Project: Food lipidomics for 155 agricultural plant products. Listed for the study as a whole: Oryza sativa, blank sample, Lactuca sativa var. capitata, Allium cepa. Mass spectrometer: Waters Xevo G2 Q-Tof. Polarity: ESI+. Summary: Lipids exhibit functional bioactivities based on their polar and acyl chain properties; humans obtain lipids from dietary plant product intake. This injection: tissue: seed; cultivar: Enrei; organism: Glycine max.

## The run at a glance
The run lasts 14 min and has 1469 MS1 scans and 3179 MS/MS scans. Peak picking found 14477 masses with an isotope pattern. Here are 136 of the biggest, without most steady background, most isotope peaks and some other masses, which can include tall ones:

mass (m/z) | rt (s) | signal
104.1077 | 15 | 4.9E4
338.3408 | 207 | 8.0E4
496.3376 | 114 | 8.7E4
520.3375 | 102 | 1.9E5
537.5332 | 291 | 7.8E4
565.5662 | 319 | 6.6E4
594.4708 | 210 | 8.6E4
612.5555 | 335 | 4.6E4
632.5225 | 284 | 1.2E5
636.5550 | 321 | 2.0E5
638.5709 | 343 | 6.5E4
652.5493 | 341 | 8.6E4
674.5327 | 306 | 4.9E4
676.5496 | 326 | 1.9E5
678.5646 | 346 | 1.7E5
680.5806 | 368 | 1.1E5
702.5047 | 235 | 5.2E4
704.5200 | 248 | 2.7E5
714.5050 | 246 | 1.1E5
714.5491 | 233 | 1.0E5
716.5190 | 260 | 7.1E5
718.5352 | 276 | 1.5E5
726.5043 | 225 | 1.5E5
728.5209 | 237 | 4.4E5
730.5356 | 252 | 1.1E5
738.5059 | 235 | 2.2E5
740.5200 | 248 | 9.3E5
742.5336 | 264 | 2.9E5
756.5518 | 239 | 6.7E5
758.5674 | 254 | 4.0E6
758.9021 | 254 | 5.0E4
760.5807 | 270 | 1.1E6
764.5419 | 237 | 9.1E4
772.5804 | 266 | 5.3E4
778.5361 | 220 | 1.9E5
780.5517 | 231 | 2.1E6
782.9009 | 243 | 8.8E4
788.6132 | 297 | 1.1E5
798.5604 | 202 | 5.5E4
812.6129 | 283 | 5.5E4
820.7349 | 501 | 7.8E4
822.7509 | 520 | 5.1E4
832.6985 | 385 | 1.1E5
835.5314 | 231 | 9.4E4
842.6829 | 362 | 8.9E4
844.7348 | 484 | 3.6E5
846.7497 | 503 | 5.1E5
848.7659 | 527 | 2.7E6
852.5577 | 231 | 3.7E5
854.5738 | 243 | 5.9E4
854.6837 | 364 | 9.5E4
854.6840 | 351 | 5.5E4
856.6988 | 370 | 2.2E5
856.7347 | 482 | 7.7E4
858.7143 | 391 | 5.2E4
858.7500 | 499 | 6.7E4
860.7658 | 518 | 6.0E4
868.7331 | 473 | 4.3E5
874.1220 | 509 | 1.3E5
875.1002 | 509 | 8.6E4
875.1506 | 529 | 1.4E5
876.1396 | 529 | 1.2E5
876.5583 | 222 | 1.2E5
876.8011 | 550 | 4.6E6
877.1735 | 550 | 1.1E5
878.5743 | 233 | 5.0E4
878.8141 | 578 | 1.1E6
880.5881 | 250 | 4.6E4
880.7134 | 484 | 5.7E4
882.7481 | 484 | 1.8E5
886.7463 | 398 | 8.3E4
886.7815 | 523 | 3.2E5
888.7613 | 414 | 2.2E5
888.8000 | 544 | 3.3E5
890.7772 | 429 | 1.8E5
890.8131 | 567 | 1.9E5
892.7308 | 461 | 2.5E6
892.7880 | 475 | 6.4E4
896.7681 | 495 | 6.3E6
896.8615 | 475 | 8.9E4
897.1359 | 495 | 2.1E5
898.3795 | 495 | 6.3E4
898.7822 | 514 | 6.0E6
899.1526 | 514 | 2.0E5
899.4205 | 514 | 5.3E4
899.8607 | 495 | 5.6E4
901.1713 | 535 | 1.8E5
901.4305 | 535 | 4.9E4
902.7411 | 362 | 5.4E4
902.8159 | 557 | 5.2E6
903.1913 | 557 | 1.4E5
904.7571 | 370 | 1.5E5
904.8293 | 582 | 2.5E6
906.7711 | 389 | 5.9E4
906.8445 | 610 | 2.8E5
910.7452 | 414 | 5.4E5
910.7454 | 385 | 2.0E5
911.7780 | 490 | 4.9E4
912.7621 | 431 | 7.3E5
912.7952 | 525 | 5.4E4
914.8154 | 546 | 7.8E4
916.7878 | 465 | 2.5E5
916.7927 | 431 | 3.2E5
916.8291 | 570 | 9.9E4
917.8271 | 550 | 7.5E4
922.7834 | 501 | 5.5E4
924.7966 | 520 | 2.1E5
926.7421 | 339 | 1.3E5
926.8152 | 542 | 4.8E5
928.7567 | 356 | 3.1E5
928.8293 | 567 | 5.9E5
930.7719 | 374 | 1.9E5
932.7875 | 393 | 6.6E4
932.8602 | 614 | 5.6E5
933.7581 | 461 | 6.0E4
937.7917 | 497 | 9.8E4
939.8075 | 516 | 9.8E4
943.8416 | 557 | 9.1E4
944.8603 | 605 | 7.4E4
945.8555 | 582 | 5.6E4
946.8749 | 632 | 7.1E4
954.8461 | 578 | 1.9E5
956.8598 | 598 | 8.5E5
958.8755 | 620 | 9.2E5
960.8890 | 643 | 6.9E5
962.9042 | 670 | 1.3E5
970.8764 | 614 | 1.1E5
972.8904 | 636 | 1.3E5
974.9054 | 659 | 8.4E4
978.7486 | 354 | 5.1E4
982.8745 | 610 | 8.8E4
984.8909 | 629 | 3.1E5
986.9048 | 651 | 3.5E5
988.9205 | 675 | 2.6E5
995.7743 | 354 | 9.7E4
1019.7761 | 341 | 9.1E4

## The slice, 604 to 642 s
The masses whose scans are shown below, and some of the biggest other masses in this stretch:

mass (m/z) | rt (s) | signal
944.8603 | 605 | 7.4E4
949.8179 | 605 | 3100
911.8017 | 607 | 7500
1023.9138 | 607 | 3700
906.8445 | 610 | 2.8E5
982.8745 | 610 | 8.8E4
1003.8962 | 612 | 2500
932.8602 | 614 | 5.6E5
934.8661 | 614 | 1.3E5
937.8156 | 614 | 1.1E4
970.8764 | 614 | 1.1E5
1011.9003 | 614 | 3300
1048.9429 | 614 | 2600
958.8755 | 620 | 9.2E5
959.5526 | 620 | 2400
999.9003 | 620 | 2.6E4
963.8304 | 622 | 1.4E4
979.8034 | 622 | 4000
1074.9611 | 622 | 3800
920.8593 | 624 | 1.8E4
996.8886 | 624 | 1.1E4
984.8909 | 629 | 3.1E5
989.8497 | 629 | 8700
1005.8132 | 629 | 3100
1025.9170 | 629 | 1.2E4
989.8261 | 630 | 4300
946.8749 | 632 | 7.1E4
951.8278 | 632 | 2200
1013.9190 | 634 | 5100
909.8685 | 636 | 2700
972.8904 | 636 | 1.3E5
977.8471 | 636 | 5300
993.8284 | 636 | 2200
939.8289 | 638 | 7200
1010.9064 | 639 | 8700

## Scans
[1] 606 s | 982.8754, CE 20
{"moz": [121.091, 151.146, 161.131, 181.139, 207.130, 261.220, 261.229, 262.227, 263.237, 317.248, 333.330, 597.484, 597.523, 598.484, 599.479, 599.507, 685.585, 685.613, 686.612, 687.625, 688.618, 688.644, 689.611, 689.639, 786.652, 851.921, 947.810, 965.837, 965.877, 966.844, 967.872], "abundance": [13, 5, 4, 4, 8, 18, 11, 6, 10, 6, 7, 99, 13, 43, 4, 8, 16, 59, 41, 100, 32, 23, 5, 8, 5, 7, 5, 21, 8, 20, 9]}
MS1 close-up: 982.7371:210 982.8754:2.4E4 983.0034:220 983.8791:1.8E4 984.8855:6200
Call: Ion formula C63H116NO6+; adduct and structure open. Likely class: Glycerolipids.
Assigned peaks: 261.220: C18H29O+ | 263.237: C18H31O+ | 317.248: C21H33O2+ | 597.484: C39H65O4+ | 597.523: C40H69O3+ | 598.484: C38H64NO4+ | 599.507: C39H67O4+ | 685.613: C45H81O4+ | 686.612: C44H80NO4+ | 687.625: C45H83O4+ | 688.644: C41H86NO6+ | 689.611: C44H81O5+ | 966.844: C62H112NO6+ (loss of CH4)

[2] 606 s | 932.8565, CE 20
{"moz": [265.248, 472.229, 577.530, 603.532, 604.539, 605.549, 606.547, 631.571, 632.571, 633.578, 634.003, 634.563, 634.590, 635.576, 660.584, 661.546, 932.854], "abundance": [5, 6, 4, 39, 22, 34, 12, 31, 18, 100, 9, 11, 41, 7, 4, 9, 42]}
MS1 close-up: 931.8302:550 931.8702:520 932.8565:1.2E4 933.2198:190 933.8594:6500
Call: Ion formula C59H114NO6+; adduct and structure open. Likely class: Glycerolipids.
Assigned peaks: 603.532: C39H71O4+ | 604.539: C39H72O4+• | 605.549: C39H73O4+ | 606.547: C38H72NO4+ | 632.571: C41H76O4+• | 932.854: precursor

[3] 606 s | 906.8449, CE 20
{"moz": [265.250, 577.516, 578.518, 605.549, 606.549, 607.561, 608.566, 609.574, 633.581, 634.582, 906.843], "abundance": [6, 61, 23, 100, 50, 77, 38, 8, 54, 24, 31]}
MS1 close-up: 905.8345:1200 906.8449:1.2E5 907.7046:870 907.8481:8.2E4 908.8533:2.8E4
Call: Ion formula C57H112NO6+; adduct and structure open.
Assigned peaks: 577.516: C37H69O4+ | 605.549: C39H73O4+ | 606.549: C38H72NO4+ | 633.581: C41H77O4+ | 906.843: precursor

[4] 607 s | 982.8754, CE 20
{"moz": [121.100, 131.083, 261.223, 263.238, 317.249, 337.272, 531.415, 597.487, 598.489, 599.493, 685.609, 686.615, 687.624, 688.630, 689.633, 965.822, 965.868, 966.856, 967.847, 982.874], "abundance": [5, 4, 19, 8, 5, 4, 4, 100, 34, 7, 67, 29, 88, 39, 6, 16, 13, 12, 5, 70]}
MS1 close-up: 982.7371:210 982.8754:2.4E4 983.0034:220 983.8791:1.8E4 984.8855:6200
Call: [M+NH4]+ of TG 60:5, C63H112O6 (rule-based lipid annotation). Sum composition; the individual chains are not resolved.
Assigned peaks: 121.100: C9H13+ | 263.238: C18H31O+ | 317.249: C21H33O2+ | 337.272: C21H37O3+ | 597.487: C39H65O4+ | 685.609: C45H81O4+ | 687.624: C45H83O4+ | 966.856: C63H114O6+• | 982.874: precursor

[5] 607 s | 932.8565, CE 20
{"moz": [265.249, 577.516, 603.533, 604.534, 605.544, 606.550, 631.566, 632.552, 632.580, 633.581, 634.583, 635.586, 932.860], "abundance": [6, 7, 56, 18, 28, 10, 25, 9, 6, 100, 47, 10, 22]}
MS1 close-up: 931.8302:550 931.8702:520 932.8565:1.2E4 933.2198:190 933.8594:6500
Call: Lipid: TG 56:2 (C59H110O6, [M+NH4]+).
Assigned peaks: 577.516: C37H69O4+ | 603.533: C39H71O4+ | 631.566: C41H75O4+ | 632.580: C37H78NO6+ | 633.581: C41H77O4+ | 932.860: precursor

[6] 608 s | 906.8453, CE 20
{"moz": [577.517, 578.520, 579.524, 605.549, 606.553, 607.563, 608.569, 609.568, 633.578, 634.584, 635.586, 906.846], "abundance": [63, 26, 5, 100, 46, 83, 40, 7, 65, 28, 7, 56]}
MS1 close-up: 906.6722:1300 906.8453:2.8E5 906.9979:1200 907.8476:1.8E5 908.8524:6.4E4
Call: [M+NH4]+ of TG 54:1, C57H108O6 (rule-based lipid annotation).
Assigned peaks: 577.517: C37H69O4+ | 605.549: C39H73O4+ | 607.563: C39H75O4+ | 633.578: C41H77O4+ | 906.846: precursor

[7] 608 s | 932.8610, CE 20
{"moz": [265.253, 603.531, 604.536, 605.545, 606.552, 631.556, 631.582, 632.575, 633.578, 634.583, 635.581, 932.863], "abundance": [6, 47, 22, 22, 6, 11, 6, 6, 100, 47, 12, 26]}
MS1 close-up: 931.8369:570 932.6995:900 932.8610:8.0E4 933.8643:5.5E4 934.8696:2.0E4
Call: triacylglycerol; TG 56:2; C59H110O6; [M+NH4]+. Sum composition; the individual chains are not resolved.
Assigned peaks: 265.253: C18H33O+ | 603.531: C39H71O4+ | 631.556: C40H73NO4+• | 633.578: C41H77O4+ | 932.863: precursor

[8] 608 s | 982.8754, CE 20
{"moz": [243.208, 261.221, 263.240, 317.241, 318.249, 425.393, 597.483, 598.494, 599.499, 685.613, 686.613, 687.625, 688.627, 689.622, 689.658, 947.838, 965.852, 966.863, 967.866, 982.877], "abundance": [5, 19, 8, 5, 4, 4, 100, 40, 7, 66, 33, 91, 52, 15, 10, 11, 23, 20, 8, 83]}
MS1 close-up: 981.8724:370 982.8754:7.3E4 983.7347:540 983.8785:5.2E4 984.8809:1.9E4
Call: Ion formula C63H116NO6+; adduct and structure open. Likely class: Glycerolipids.
Assigned peaks: 261.221: C18H29O+ | 598.494: C39H66O4+• | 685.613: C45H81O4+ | 687.625: C45H83O4+ | 688.627: C44H82NO4+ | 689.658: C49H85O+ | 947.838: C63H111O5+ (loss of H2O + NH3) | 965.852: C63H113O6+ (loss of NH3) | 966.863: C63H114O6+• | 982.877: precursor

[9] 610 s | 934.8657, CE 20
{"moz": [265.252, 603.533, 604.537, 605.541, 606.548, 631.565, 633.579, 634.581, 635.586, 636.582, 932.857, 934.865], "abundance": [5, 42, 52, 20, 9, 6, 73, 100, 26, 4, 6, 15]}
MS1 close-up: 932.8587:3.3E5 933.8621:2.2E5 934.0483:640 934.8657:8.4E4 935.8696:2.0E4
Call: Ion formula C59H114NO6+; adduct and structure open. What was isolated is the M+2 isotope of that ion.

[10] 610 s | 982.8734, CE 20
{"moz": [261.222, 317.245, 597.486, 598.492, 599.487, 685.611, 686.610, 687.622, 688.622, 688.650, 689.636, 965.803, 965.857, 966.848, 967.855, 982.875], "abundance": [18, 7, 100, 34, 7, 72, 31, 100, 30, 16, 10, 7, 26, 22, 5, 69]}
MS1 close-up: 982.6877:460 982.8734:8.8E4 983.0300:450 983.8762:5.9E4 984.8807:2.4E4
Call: Ion formula C63H116NO6+; adduct and structure open.
Assigned peaks: 261.222: C18H29O+ | 597.486: C39H65O4+ | 598.492: C39H66O4+• | 685.611: C45H81O4+ | 686.610: C44H80NO4+ | 688.622: C44H82NO4+ | 688.650: C49H84O+• | 965.857: C63H113O6+ (loss of NH3) | 966.848: C62H112NO6+ (loss of CH4) | 982.875: precursor

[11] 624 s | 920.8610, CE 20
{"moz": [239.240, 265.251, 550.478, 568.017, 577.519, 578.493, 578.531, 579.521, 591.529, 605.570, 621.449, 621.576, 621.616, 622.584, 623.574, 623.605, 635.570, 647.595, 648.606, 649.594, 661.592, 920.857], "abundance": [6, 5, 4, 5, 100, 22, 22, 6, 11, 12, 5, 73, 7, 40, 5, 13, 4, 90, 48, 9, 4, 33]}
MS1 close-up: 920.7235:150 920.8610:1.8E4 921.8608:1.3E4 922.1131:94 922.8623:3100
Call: Lipid: TG 55:1 (C58H110O6, [M+NH4]+). Sum composition; the individual chains are not resolved.
Assigned peaks: 577.519: C37H69O4+ | 578.493: C36H66O5+• | 621.616: C41H81O3+ | 647.595: C42H79O4+ | 920.857: precursor

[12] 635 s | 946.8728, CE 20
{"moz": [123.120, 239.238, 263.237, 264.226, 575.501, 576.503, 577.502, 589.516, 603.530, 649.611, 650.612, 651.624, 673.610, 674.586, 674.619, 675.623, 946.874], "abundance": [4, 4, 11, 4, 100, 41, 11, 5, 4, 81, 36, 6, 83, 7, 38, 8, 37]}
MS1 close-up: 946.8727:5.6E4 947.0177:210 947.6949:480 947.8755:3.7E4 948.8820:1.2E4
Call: Ion formula C60H116NO6+; adduct and structure open.
Assigned peaks: 239.238: C16H31O+ | 263.237: C18H31O+ | 575.501: C37H67O4+ | 589.516: C38H69O4+ | 649.611: C42H81O4+ | 673.610: C44H81O4+ | 674.619: C44H82O4+• | 946.874: precursor

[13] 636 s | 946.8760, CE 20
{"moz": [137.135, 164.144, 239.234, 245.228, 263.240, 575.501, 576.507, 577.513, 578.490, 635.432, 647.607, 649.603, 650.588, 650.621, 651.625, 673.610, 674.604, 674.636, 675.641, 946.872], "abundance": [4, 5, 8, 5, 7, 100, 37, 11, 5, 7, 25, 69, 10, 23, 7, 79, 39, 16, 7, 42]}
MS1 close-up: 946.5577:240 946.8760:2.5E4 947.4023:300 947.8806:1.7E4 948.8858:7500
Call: Ion formula C60H116NO6+; adduct and structure open. Likely class: Glycerolipids.
Assigned peaks: 245.228: C18H29+ | 575.501: C37H67O4+ | 673.610: C44H81O4+ | 674.604: C43H80NO4+ | 946.872: precursor

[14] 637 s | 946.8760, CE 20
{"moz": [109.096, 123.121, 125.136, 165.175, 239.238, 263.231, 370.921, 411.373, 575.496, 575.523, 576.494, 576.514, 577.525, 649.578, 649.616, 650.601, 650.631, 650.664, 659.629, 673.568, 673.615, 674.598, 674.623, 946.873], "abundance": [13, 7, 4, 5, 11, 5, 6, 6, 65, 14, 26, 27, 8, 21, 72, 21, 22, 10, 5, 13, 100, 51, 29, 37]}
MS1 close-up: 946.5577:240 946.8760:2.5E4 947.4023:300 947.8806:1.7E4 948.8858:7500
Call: C60H116NO6+; most likely C60H112O6 as [M+NH4]+. No structure assigned. Likely class: Glycerolipids.
Assigned peaks: 239.238: C16H31O+ | 575.523: C34H71O6+ | 576.514: C37H68O4+• | 649.578: C41H77O5+ | 649.616: C42H81O4+ | 673.615: C44H81O4+ | 674.623: C44H82O4+• | 946.873: precursor

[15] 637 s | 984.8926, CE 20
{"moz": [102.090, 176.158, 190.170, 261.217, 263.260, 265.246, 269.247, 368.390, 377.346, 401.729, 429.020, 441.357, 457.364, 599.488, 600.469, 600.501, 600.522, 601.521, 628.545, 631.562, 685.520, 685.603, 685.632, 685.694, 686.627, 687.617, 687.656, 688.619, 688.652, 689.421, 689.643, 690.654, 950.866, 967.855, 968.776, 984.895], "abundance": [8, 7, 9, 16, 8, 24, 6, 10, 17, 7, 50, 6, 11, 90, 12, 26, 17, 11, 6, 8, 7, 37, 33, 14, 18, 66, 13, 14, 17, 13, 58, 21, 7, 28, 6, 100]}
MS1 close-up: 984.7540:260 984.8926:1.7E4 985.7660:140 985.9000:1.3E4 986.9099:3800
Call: Ion formula C63H118NO6+; adduct and structure open. Likely class: Glycerolipids.
Assigned peaks: 269.247: C17H33O2+ | 368.390: C24H50NO+ | 441.357: C26H49O5+ | 599.488: C38H65NO4+• | 600.501: C38H66NO4+ | 600.522: C35H70NO6+ | 601.521: C39H69O4+ | 685.603: C44H79NO4+• | 685.632: C42H85O6+ | 686.627: C41H84NO6+ | 687.617: C44H81NO4+• | 687.656: C45H85NO3+• | 689.643: C45H85O4+ | 984.895: precursor

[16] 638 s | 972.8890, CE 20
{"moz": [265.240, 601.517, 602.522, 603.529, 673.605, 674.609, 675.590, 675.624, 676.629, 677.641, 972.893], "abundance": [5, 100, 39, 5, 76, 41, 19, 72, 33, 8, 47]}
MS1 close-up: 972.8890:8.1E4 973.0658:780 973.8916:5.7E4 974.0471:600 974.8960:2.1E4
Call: Ion formula C62H118NO6+; adduct and structure open. Likely class: Glycerolipids.
Assigned peaks: 601.517: C39H69O4+ | 673.605: C43H79NO4+• | 674.609: C43H80NO4+ | 675.590: C43H79O5+ | 675.624: C44H83O4+ | 677.641: C44H85O4+ | 972.893: precursor

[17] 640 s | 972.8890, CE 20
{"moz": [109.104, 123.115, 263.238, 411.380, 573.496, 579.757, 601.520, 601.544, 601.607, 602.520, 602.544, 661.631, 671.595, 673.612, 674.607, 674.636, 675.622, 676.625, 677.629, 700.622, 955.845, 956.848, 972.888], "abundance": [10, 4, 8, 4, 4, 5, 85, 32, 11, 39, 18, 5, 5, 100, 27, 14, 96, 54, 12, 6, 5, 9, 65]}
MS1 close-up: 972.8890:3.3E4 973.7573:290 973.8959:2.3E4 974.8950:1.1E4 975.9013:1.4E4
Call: Level 4: C62H118NO6+.
Assigned peaks: 263.238: C18H31O+ | 601.520: C39H69O4+ | 671.595: C44H79O4+ | 673.612: C44H81O4+ | 674.607: C43H80NO4+ | 676.625: C43H82NO4+ | 700.622: C45H82NO4+ | 972.888: precursor

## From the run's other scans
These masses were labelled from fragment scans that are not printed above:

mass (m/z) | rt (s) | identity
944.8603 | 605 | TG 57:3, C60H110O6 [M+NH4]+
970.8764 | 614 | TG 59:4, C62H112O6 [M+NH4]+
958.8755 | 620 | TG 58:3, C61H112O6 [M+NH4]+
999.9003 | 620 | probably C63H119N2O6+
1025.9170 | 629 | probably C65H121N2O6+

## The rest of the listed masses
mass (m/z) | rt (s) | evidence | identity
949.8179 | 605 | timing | probably [M+Na]+ of the molecule that gives 944.8603 (TG 57:3)
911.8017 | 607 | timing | probably [M+Na]+ of the molecule that gives 906.8445 (TG 54:1)
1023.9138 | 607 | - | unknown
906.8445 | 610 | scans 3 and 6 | TG 54:1, C57H108O6 [M+NH4]+
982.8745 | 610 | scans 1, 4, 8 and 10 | TG 60:5, C63H112O6 [M+NH4]+
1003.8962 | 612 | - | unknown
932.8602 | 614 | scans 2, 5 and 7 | TG 56:2, C59H110O6 [M+NH4]+
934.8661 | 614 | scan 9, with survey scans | probably an isotope peak of 932.8602
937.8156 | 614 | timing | probably [M+Na]+ of the molecule that gives 932.8602 (TG 56:2)
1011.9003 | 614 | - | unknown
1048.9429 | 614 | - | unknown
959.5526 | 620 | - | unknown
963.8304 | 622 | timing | probably [M+Na]+ of the molecule that gives 958.8755 (TG 58:3)
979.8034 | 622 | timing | probably [M+K]+ of the molecule that gives 958.8755 (TG 58:3)
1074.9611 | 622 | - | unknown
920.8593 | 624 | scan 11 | TG 55:1, C58H110O6 [M+NH4]+
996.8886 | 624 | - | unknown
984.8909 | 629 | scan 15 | C63H118NO6+, which with 989.8497 and 1005.8132 fits [M+NH4]+ of C63H114O6
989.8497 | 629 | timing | probably [M+Na]+ of the molecule that gives 984.8909 (C63H114O6)
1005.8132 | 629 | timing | probably [M+K]+ of the molecule that gives 984.8909 (C63H114O6)
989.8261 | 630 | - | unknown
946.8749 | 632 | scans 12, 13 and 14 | probably C60H112O6 [M+NH4]+
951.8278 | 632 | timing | probably [M+Na]+ of the molecule that gives 946.8749 (C60H112O6)
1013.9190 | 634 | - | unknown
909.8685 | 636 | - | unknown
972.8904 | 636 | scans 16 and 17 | C62H118NO6+
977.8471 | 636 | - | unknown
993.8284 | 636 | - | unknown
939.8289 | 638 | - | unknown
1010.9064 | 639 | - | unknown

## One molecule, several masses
- At 605 s, 2 masses probably come from one molecule, TG 57:3 (C60H110O6): 944.8603 [M+NH4]+ and 949.8179 [M+Na]+.
- At 610 s, 2 masses probably come from one molecule, TG 54:1 (C57H108O6): 906.8445 [M+NH4]+ and 911.8017 [M+Na]+.
- At 614 s, 2 masses probably come from one molecule, TG 56:2 (C59H110O6): 932.8602 [M+NH4]+ and 937.8156 [M+Na]+.
- At 620 s, 3 masses probably come from one molecule, TG 58:3 (C61H112O6): 958.8755 [M+NH4]+, 963.8304 [M+Na]+ and 979.8034 [M+K]+.
- At 629 s, 3 masses probably come from one molecule, C63H114O6: 984.8909 [M+NH4]+, 989.8497 [M+Na]+ and 1005.8132 [M+K]+.
- At 632 s, 2 masses probably come from one molecule, C60H112O6: 946.8749 [M+NH4]+ and 951.8278 [M+Na]+.